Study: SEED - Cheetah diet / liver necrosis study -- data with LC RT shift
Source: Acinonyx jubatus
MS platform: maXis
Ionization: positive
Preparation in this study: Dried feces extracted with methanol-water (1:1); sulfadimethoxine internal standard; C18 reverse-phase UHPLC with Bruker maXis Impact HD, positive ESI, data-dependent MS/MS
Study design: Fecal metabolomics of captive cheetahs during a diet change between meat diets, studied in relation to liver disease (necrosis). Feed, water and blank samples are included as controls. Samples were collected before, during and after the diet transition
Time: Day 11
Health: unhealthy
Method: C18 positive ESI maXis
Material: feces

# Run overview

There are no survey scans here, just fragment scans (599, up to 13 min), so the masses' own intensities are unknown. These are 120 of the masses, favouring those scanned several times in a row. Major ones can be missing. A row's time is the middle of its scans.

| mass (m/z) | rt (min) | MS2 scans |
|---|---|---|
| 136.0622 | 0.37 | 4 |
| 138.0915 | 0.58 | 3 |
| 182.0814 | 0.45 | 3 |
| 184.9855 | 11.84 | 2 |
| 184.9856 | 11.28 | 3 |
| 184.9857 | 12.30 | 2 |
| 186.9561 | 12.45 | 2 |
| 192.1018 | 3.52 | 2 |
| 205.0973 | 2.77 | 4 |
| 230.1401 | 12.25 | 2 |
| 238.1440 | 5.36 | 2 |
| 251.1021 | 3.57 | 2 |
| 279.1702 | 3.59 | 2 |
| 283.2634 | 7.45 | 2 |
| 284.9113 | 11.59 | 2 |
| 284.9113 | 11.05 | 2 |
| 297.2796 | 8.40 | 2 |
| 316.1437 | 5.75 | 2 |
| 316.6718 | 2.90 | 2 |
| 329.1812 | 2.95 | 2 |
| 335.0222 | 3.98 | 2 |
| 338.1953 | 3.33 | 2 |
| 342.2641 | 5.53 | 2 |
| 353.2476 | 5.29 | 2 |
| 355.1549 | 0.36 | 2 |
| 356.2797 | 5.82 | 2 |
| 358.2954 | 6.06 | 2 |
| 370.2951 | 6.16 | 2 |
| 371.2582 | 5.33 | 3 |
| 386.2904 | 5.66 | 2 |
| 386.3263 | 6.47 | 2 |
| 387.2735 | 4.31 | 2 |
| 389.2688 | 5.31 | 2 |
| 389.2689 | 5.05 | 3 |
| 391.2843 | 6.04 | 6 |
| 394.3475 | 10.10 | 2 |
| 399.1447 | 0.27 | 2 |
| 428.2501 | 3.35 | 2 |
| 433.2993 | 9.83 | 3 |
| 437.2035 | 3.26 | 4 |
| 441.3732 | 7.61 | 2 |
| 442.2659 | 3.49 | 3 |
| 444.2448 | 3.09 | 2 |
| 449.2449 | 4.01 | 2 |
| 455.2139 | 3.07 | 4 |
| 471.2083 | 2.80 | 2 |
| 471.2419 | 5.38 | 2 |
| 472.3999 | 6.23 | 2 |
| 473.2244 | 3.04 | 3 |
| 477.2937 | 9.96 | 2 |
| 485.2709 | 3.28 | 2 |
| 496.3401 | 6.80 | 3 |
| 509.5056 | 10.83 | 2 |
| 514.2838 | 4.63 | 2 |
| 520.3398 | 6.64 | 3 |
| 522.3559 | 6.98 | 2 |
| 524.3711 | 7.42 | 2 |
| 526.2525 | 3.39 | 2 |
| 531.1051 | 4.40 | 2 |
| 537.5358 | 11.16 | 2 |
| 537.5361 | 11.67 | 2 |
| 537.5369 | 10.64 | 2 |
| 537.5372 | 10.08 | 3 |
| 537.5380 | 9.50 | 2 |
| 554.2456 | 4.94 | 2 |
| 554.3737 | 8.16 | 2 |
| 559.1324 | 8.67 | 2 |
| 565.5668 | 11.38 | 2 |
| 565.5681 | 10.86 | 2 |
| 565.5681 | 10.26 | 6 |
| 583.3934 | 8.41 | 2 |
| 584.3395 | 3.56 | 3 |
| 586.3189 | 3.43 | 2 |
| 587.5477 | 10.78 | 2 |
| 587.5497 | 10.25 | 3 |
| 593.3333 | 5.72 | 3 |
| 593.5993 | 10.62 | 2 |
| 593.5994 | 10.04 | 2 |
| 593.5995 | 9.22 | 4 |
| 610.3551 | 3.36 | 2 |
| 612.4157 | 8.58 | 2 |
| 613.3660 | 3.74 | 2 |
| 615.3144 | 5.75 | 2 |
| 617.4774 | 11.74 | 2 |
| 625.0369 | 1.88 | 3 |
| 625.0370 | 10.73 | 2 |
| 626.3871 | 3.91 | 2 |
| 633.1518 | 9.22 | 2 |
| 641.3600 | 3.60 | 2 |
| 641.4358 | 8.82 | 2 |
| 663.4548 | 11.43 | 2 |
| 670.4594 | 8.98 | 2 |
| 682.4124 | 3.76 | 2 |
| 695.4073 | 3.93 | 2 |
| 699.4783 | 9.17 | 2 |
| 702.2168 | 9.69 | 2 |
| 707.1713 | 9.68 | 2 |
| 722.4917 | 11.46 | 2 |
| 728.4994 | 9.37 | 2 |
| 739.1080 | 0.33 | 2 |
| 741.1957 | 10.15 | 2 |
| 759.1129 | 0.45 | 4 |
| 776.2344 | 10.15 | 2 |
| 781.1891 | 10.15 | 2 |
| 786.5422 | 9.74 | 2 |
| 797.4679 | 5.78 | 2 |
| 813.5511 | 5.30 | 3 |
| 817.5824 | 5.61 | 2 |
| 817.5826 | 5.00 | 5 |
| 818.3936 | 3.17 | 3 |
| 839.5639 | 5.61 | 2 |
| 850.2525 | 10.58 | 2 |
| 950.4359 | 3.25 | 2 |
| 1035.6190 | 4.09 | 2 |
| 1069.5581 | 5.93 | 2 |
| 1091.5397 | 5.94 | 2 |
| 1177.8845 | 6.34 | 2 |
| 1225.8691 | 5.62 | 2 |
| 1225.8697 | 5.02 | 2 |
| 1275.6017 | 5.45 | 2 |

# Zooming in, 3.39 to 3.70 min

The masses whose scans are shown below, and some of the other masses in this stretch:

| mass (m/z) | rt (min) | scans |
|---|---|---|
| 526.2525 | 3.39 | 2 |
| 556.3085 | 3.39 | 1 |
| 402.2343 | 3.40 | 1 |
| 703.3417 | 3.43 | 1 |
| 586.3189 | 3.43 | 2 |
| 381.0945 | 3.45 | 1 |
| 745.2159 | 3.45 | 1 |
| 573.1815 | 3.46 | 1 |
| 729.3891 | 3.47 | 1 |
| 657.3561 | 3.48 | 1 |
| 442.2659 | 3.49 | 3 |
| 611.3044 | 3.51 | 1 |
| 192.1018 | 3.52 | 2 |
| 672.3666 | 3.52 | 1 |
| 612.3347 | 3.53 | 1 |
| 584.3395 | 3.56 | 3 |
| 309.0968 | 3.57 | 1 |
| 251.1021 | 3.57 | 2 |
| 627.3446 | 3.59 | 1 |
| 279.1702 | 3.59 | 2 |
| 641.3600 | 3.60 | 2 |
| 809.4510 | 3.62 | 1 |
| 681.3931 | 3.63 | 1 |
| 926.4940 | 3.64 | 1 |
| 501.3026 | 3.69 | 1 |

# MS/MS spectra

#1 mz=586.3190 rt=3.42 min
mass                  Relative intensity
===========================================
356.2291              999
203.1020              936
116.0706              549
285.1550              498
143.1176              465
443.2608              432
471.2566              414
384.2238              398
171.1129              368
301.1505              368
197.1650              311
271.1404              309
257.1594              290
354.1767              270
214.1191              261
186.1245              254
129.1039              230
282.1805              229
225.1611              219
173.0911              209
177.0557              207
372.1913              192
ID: Ion C25H44N7O9+, likely [M+H]+ of C25H43N7O9; structure open. Estimated probability 0.76.
Annotated peaks: 471.2566 C20H35N6O7+ | 443.2608 C19H35N6O6+ | 285.1550 C11H25O8+ | 282.1805 C12H22N6O2+• | 271.1404 C11H19N4O4+ | 257.1594 C9H19N7O2+• | 225.1611 C12H21N2O2+ | 214.1191 C9H16N3O3+ | 197.1650 C11H21N2O+ | 186.1245 C8H16N3O2+ | 177.0557 C10H9O3+ | 171.1129 C8H15N2O2+ | 143.1176 C7H15N2O+ | 116.0706 C5H10NO2+

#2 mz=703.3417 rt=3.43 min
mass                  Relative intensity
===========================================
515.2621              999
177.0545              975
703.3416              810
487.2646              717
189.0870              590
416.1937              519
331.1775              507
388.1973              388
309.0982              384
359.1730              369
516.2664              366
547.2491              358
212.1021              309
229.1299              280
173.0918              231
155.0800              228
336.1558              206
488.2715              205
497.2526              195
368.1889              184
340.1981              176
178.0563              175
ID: By mass alone: 173.0918 C7H13N2O3+.

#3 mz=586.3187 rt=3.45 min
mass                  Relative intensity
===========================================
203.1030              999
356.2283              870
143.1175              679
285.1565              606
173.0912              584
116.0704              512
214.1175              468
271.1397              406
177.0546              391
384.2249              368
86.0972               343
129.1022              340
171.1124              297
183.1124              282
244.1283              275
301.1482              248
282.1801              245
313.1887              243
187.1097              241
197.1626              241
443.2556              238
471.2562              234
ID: Ion C25H44N7O9+, likely [M+H]+ of C25H43N7O9; structure open. Estimated probability 0.74.
Annotated peaks: 471.2562 C20H35N6O7+ | 356.2283 C15H34NO8+ | 285.1565 C12H21N4O4+ | 244.1283 C8H16N6O3+• | 214.1175 C7H14N6O2+• | 203.1030 C8H15N2O4+ | 183.1124 C9H15N2O2+ | 177.0546 C10H9O3+ | 171.1124 C8H15N2O2+ | 143.1175 C7H15N2O+ | 129.1022 C6H13N2O+ | 116.0704 C5H10NO2+ | 86.0972 C5H12N+

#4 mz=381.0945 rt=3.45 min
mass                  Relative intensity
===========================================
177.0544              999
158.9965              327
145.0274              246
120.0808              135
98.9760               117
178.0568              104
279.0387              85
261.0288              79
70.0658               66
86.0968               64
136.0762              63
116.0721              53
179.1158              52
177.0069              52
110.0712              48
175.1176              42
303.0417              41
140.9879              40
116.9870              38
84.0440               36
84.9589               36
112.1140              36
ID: By mass alone: 136.0762 C8H10NO+, 120.0808 C8H10N+, 86.0968 C5H12N+, 70.0658 C4H8N+.

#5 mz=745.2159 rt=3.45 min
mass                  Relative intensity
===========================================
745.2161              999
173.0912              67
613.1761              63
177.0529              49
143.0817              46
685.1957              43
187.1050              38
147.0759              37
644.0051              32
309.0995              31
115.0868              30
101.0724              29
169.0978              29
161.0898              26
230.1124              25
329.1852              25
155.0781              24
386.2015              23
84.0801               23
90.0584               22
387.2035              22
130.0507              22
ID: Precursor loses C2H4O2 to 685.1957, C5H8O4 to 613.1761. By mass alone: 169.0978 C8H13N2O2+, 143.0817 C6H11N2O2+, 130.0507 C5H8NO3+, 115.0868 C5H11N2O+.

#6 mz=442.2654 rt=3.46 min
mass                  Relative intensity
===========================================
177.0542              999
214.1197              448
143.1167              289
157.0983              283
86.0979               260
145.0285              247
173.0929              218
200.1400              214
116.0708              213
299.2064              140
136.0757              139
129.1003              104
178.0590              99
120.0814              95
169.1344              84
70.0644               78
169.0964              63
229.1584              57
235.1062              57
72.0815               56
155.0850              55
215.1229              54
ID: Ion C20H36N5O6+, likely [M+H]+ of C20H35N5O6; structure open. A better scan would help confirm this. Estimated probability 0.73.
Annotated peaks: 229.1584 C16H21O+ | 214.1197 C9H16N3O3+ | 200.1400 C9H18N3O2+ | 177.0542 C10H9O3+ | 173.0929 C7H13N2O3+ | 169.1344 C9H17N2O+ | 157.0983 C7H13N2O2+ | 155.0850 C12H11+ | 145.0285 C9H5O2+ | 136.0757 C8H10NO+ | 120.0814 C8H10N+ | 116.0708 C5H10NO2+ | 72.0815 C4H10N+ | 70.0644 C4H8N+

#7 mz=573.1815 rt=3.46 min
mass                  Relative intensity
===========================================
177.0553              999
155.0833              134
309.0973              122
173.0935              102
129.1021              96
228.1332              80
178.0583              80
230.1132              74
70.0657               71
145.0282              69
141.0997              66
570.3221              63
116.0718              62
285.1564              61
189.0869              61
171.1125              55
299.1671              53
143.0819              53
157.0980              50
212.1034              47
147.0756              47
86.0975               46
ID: Best ion formula, uncertain: C25H33O15+. A better scan would help confirm this. Estimated probability 0.76.
Annotated peaks: 309.0973 C15H17O7+ | 177.0553 C10H9O3+ | 145.0282 C9H5O2+

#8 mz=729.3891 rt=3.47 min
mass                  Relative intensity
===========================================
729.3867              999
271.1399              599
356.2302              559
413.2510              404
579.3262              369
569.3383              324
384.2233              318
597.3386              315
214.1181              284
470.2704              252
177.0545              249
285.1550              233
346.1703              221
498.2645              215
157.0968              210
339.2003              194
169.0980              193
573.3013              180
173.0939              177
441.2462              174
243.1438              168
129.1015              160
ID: By mass alone: 169.0980 C8H13N2O2+.

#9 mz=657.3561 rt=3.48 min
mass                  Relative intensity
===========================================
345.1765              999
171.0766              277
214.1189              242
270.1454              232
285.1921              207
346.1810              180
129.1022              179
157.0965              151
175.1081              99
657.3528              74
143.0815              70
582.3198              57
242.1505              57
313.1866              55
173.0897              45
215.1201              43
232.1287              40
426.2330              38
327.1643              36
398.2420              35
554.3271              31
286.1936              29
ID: Best ion formula, uncertain: C28H49N8O10+. Estimated probability 0.66.
Annotated peaks: 657.3528 precursor | 285.1921 C13H25N4O3+ | 270.1454 C12H20N3O4+ | 242.1505 C11H20N3O3+ | 214.1189 C9H16N3O3+ | 175.1081 C7H15N2O3+ | 171.0766 C7H11N2O3+ | 143.0815 C6H11N2O2+ | 129.1022 C6H13N2O+

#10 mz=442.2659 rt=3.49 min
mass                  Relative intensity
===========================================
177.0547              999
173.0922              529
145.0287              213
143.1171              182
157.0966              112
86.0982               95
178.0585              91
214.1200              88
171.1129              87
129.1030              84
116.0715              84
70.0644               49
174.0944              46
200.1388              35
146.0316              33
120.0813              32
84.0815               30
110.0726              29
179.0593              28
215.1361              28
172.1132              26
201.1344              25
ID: Ion C20H36N5O6+, likely [M+H]+ of C20H35N5O6; structure open. Estimated probability 0.90. Class: Polypeptides. A better scan would help confirm this.
Annotated peaks: 177.0547 C10H9O3+ | 173.0922 C7H13N2O3+ | 171.1129 C8H15N2O2+ | 157.0966 C7H13N2O2+ | 145.0287 C9H5O2+ | 129.1030 C6H13N2O+ | 116.0715 C5H10NO2+ | 70.0644 C4H8N+

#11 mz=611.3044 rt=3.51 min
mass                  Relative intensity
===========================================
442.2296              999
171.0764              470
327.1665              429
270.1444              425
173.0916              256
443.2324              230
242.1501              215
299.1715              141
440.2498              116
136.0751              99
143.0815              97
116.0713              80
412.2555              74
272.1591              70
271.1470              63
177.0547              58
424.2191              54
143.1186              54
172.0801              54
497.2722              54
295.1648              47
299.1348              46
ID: Ion C27H43N6O10+, likely [M+H]+ of C27H42N6O10; structure open. A better scan would help confirm this. Estimated probability 0.80.
Annotated peaks: 497.2722 C22H37N6O7+ | 442.2296 C19H32N5O7+ | 242.1501 C11H20N3O3+ | 177.0547 C10H9O3+ | 173.0916 C7H13N2O3+ | 171.0764 C7H11N2O3+ | 143.1186 C7H15N2O+ | 143.0815 C6H11N2O2+ | 136.0751 C8H10NO+ | 116.0713 C5H10NO2+

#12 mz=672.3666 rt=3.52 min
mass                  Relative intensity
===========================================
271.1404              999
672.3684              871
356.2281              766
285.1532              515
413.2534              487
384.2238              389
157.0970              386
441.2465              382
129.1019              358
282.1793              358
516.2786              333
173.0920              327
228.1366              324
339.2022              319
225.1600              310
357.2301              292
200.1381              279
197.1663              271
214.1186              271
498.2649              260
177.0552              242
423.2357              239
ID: By mass alone: 173.0920 C7H13N2O3+.

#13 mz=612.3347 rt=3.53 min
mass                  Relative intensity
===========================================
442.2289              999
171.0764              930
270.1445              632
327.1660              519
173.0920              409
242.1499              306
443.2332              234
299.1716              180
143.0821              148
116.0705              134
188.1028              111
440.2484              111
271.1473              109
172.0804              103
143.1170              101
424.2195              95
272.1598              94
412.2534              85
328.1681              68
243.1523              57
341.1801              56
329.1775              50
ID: Best ion formula, uncertain: C27H46N7O9+. Estimated probability 0.69.
Annotated peaks: 442.2289 C19H32N5O7+ | 424.2195 C19H30N5O6+ | 270.1445 C12H20N3O4+ | 242.1499 C11H20N3O3+ | 188.1028 C7H14N3O3+ | 173.0920 C7H13N2O3+ | 171.0764 C7H11N2O3+ | 143.0821 C6H11N2O2+ | 116.0705 C5H10NO2+

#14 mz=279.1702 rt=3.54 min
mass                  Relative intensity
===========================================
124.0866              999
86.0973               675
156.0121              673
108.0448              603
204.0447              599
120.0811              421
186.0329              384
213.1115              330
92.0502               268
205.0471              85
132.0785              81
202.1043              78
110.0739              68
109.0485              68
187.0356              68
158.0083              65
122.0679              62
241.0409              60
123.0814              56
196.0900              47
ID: Composition C15H23N2O3+; not identified further. Much of the strong signal is not assigned to this ion.

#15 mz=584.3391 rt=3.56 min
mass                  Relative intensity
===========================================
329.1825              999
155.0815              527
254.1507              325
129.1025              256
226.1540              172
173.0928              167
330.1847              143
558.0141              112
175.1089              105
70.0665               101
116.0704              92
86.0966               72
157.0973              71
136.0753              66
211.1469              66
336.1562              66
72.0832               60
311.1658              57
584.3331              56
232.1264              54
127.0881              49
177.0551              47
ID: Ion C26H46N7O8+, likely [M+H]+ of C26H45N7O8; structure open. Estimated probability 0.87. Class: Polypeptides.
Annotated peaks: 336.1562 C16H22N3O5+ | 329.1825 C14H25N4O5+ | 311.1658 C20H23O3+ | 254.1507 C12H20N3O3+ | 226.1540 C9H18N6O+• | 177.0551 C10H9O3+ | 175.1089 C7H15N2O3+ | 173.0928 C7H13N2O3+ | 157.0973 C7H13N2O2+ | 155.0815 C7H11N2O2+ | 136.0753 C8H10NO+ | 129.1025 C6H13N2O+ | 116.0704 C5H10NO2+ | 86.0966 C5H12N+
Ranked candidates for C26H45N7O8 [M+H]+: CC(C)C(NC(=O)CNC(=O)C1CCCN1C(=O)C(NC(=O)C(NC(=O)CN)C(C)C)C(C)C)C(=O)NCC(=O)O (in silico), p=0.15 | not listed, p=0.85

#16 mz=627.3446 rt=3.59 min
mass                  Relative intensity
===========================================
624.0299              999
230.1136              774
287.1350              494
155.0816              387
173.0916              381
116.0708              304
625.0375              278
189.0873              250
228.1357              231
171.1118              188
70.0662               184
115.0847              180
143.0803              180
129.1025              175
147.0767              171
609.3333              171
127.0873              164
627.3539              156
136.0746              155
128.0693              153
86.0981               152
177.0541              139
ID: By mass alone: 155.0816 C7H11N2O2+, 147.0767 C5H11N2O3+, 129.1025 C6H13N2O+, 127.0873 C6H11N2O+, 116.0708 C5H10NO2+.

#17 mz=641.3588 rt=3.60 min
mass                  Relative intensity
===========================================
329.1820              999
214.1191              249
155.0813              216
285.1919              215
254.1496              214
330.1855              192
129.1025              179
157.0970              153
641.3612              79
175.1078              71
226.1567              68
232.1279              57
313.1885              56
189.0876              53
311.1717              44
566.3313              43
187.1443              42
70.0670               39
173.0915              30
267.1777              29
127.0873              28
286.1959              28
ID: [M+H]+ of C28H48N8O9; a weak lead is CC(C)C(NC(=O)CN)C(=O)NCC(=O)NC(C(=O)N1CCCC1C(=O)NCC(=O)NC(C(=O)NCC(=O)O)C(C)C)C(C)C or something close to it. Estimated probability 0.60. Class: Polypeptides.
Annotated peaks: 641.3612 precursor | 566.3313 C26H44N7O7+ loss of C2H5NO2 | 285.1919 C13H25N4O3+ | 254.1496 C12H20N3O3+ | 214.1191 C9H16N3O3+ | 189.0876 C7H13N2O4+ | 187.1443 C9H19N2O2+ | 175.1078 C7H15N2O3+ | 157.0970 C7H13N2O2+ | 155.0813 C7H11N2O2+ | 129.1025 C6H13N2O+

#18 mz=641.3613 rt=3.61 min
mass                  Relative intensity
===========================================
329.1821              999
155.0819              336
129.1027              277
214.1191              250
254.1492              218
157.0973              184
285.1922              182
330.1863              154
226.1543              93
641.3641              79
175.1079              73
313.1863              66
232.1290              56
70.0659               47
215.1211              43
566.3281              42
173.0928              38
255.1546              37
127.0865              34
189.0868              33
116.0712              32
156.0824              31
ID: [M+H]+ of C28H48N8O9; a weak lead is CC(C)C(NC(=O)CN)C(=O)NCC(=O)NC(C(=O)N1CCCC1C(=O)NCC(=O)NC(C(=O)NCC(=O)O)C(C)C)C(C)C or something close to it. Estimated probability 0.60. Class: Polypeptides.
Annotated peaks: 641.3641 precursor | 313.1863 C13H29O8+ | 285.1922 C13H25N4O3+ | 254.1492 C10H18N6O2+• | 232.1290 C9H18N3O4+ | 214.1191 C9H16N3O3+ | 175.1079 C7H15N2O3+ | 157.0973 C7H13N2O2+ | 155.0819 C7H11N2O2+ | 129.1027 C6H13N2O+ | 70.0659 C4H8N+

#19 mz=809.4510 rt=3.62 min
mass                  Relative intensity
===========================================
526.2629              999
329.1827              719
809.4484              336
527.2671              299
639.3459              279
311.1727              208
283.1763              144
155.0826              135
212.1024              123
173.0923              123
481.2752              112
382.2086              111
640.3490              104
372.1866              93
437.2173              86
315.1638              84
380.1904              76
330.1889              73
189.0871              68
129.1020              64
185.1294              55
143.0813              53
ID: By mass alone: 173.0923 C7H13N2O3+, 143.0813 C6H11N2O2+.

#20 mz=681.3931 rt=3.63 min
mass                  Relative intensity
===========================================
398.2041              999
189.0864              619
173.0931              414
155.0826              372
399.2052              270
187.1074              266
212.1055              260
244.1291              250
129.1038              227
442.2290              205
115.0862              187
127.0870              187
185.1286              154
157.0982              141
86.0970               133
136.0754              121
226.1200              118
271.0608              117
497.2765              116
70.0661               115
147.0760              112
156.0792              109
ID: By mass alone: 127.0870 C6H11N2O+, 86.0970 C5H12N+.

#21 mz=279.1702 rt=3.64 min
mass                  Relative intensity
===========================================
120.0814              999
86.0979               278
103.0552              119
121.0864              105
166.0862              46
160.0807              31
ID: [M+H]+ of C15H22N2O3; a weak lead is H-Phe-Leu-OH, CC(C)CC(NC(=O)C(N)Cc1ccccc1)C(=O)O or something close to it. Estimated probability 0.55. Class: Carboxylic acids and derivatives.
Annotated peaks: 166.0862 C9H12NO2+ | 120.0814 C8H10N+ | 103.0552 C8H7+

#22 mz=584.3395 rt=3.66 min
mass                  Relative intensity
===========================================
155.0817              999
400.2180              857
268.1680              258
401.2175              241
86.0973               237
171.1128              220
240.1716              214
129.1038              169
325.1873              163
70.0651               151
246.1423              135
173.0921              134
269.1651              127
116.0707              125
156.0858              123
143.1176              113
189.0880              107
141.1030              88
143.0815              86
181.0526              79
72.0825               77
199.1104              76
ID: Ion C26H46N7O8+, likely [M+H]+ of C26H45N7O8; structure open. Estimated probability 0.80. Class: Polypeptides. A better scan would help confirm this.
Annotated peaks: 401.2175 C20H33O8+ | 269.1651 C17H21N2O+ | 240.1716 C12H22N3O2+ | 173.0921 C7H13N2O3+ | 171.1128 C8H15N2O2+ | 155.0817 C7H11N2O2+ | 143.1176 C7H15N2O+ | 143.0815 C6H11N2O2+ | 141.1030 C7H13N2O+ | 116.0707 C5H10NO2+ | 86.0973 C5H12N+ | 70.0651 C4H8N+
Ranked candidates for C26H45N7O8 [M+H]+: CC(C)C(NC(=O)CNC(=O)C1CCCN1C(=O)C(NC(=O)C(NC(=O)CN)C(C)C)C(C)C)C(=O)NCC(=O)O (in silico), p=0.10 | not listed, p=0.90

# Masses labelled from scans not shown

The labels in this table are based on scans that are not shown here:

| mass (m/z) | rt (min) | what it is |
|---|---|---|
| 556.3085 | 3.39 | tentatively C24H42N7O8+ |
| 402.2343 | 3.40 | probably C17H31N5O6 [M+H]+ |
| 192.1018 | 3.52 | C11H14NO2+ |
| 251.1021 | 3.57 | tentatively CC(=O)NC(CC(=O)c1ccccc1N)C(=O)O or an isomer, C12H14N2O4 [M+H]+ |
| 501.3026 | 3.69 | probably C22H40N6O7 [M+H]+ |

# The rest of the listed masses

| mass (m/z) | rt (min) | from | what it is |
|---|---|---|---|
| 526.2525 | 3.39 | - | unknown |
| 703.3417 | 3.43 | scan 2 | unknown |
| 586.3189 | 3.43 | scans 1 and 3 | probably C25H43N7O9 [M+H]+ |
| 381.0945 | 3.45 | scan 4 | unknown |
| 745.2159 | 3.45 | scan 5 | unknown |
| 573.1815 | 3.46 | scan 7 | tentatively C25H33O15+ |
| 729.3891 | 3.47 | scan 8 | unknown |
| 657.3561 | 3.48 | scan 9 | tentatively C28H49N8O10+ |
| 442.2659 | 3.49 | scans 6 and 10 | probably C20H35N5O6 [M+H]+ |
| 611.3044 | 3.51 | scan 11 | probably C27H42N6O10 [M+H]+ |
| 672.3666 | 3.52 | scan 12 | unknown |
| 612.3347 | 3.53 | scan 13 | tentatively C27H46N7O9+ |
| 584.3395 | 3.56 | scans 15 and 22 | probably C26H45N7O8 [M+H]+ |
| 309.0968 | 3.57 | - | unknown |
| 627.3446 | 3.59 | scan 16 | unknown |
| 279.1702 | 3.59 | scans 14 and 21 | tentatively H-Phe-Leu-OH or an isomer, C15H22N2O3 [M+H]+ |
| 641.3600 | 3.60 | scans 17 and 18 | tentatively CC(C)C(NC(=O)CN)C(=O)NCC(=O)NC(C(=O)N1CCCC1C(=O)NCC(=O)NC(C(=O)NCC(=O)O)C(C)C)C(C)C or an isomer, C28H48N8O9 [M+H]+ |
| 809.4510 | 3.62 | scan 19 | unknown |
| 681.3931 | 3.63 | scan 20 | unknown |
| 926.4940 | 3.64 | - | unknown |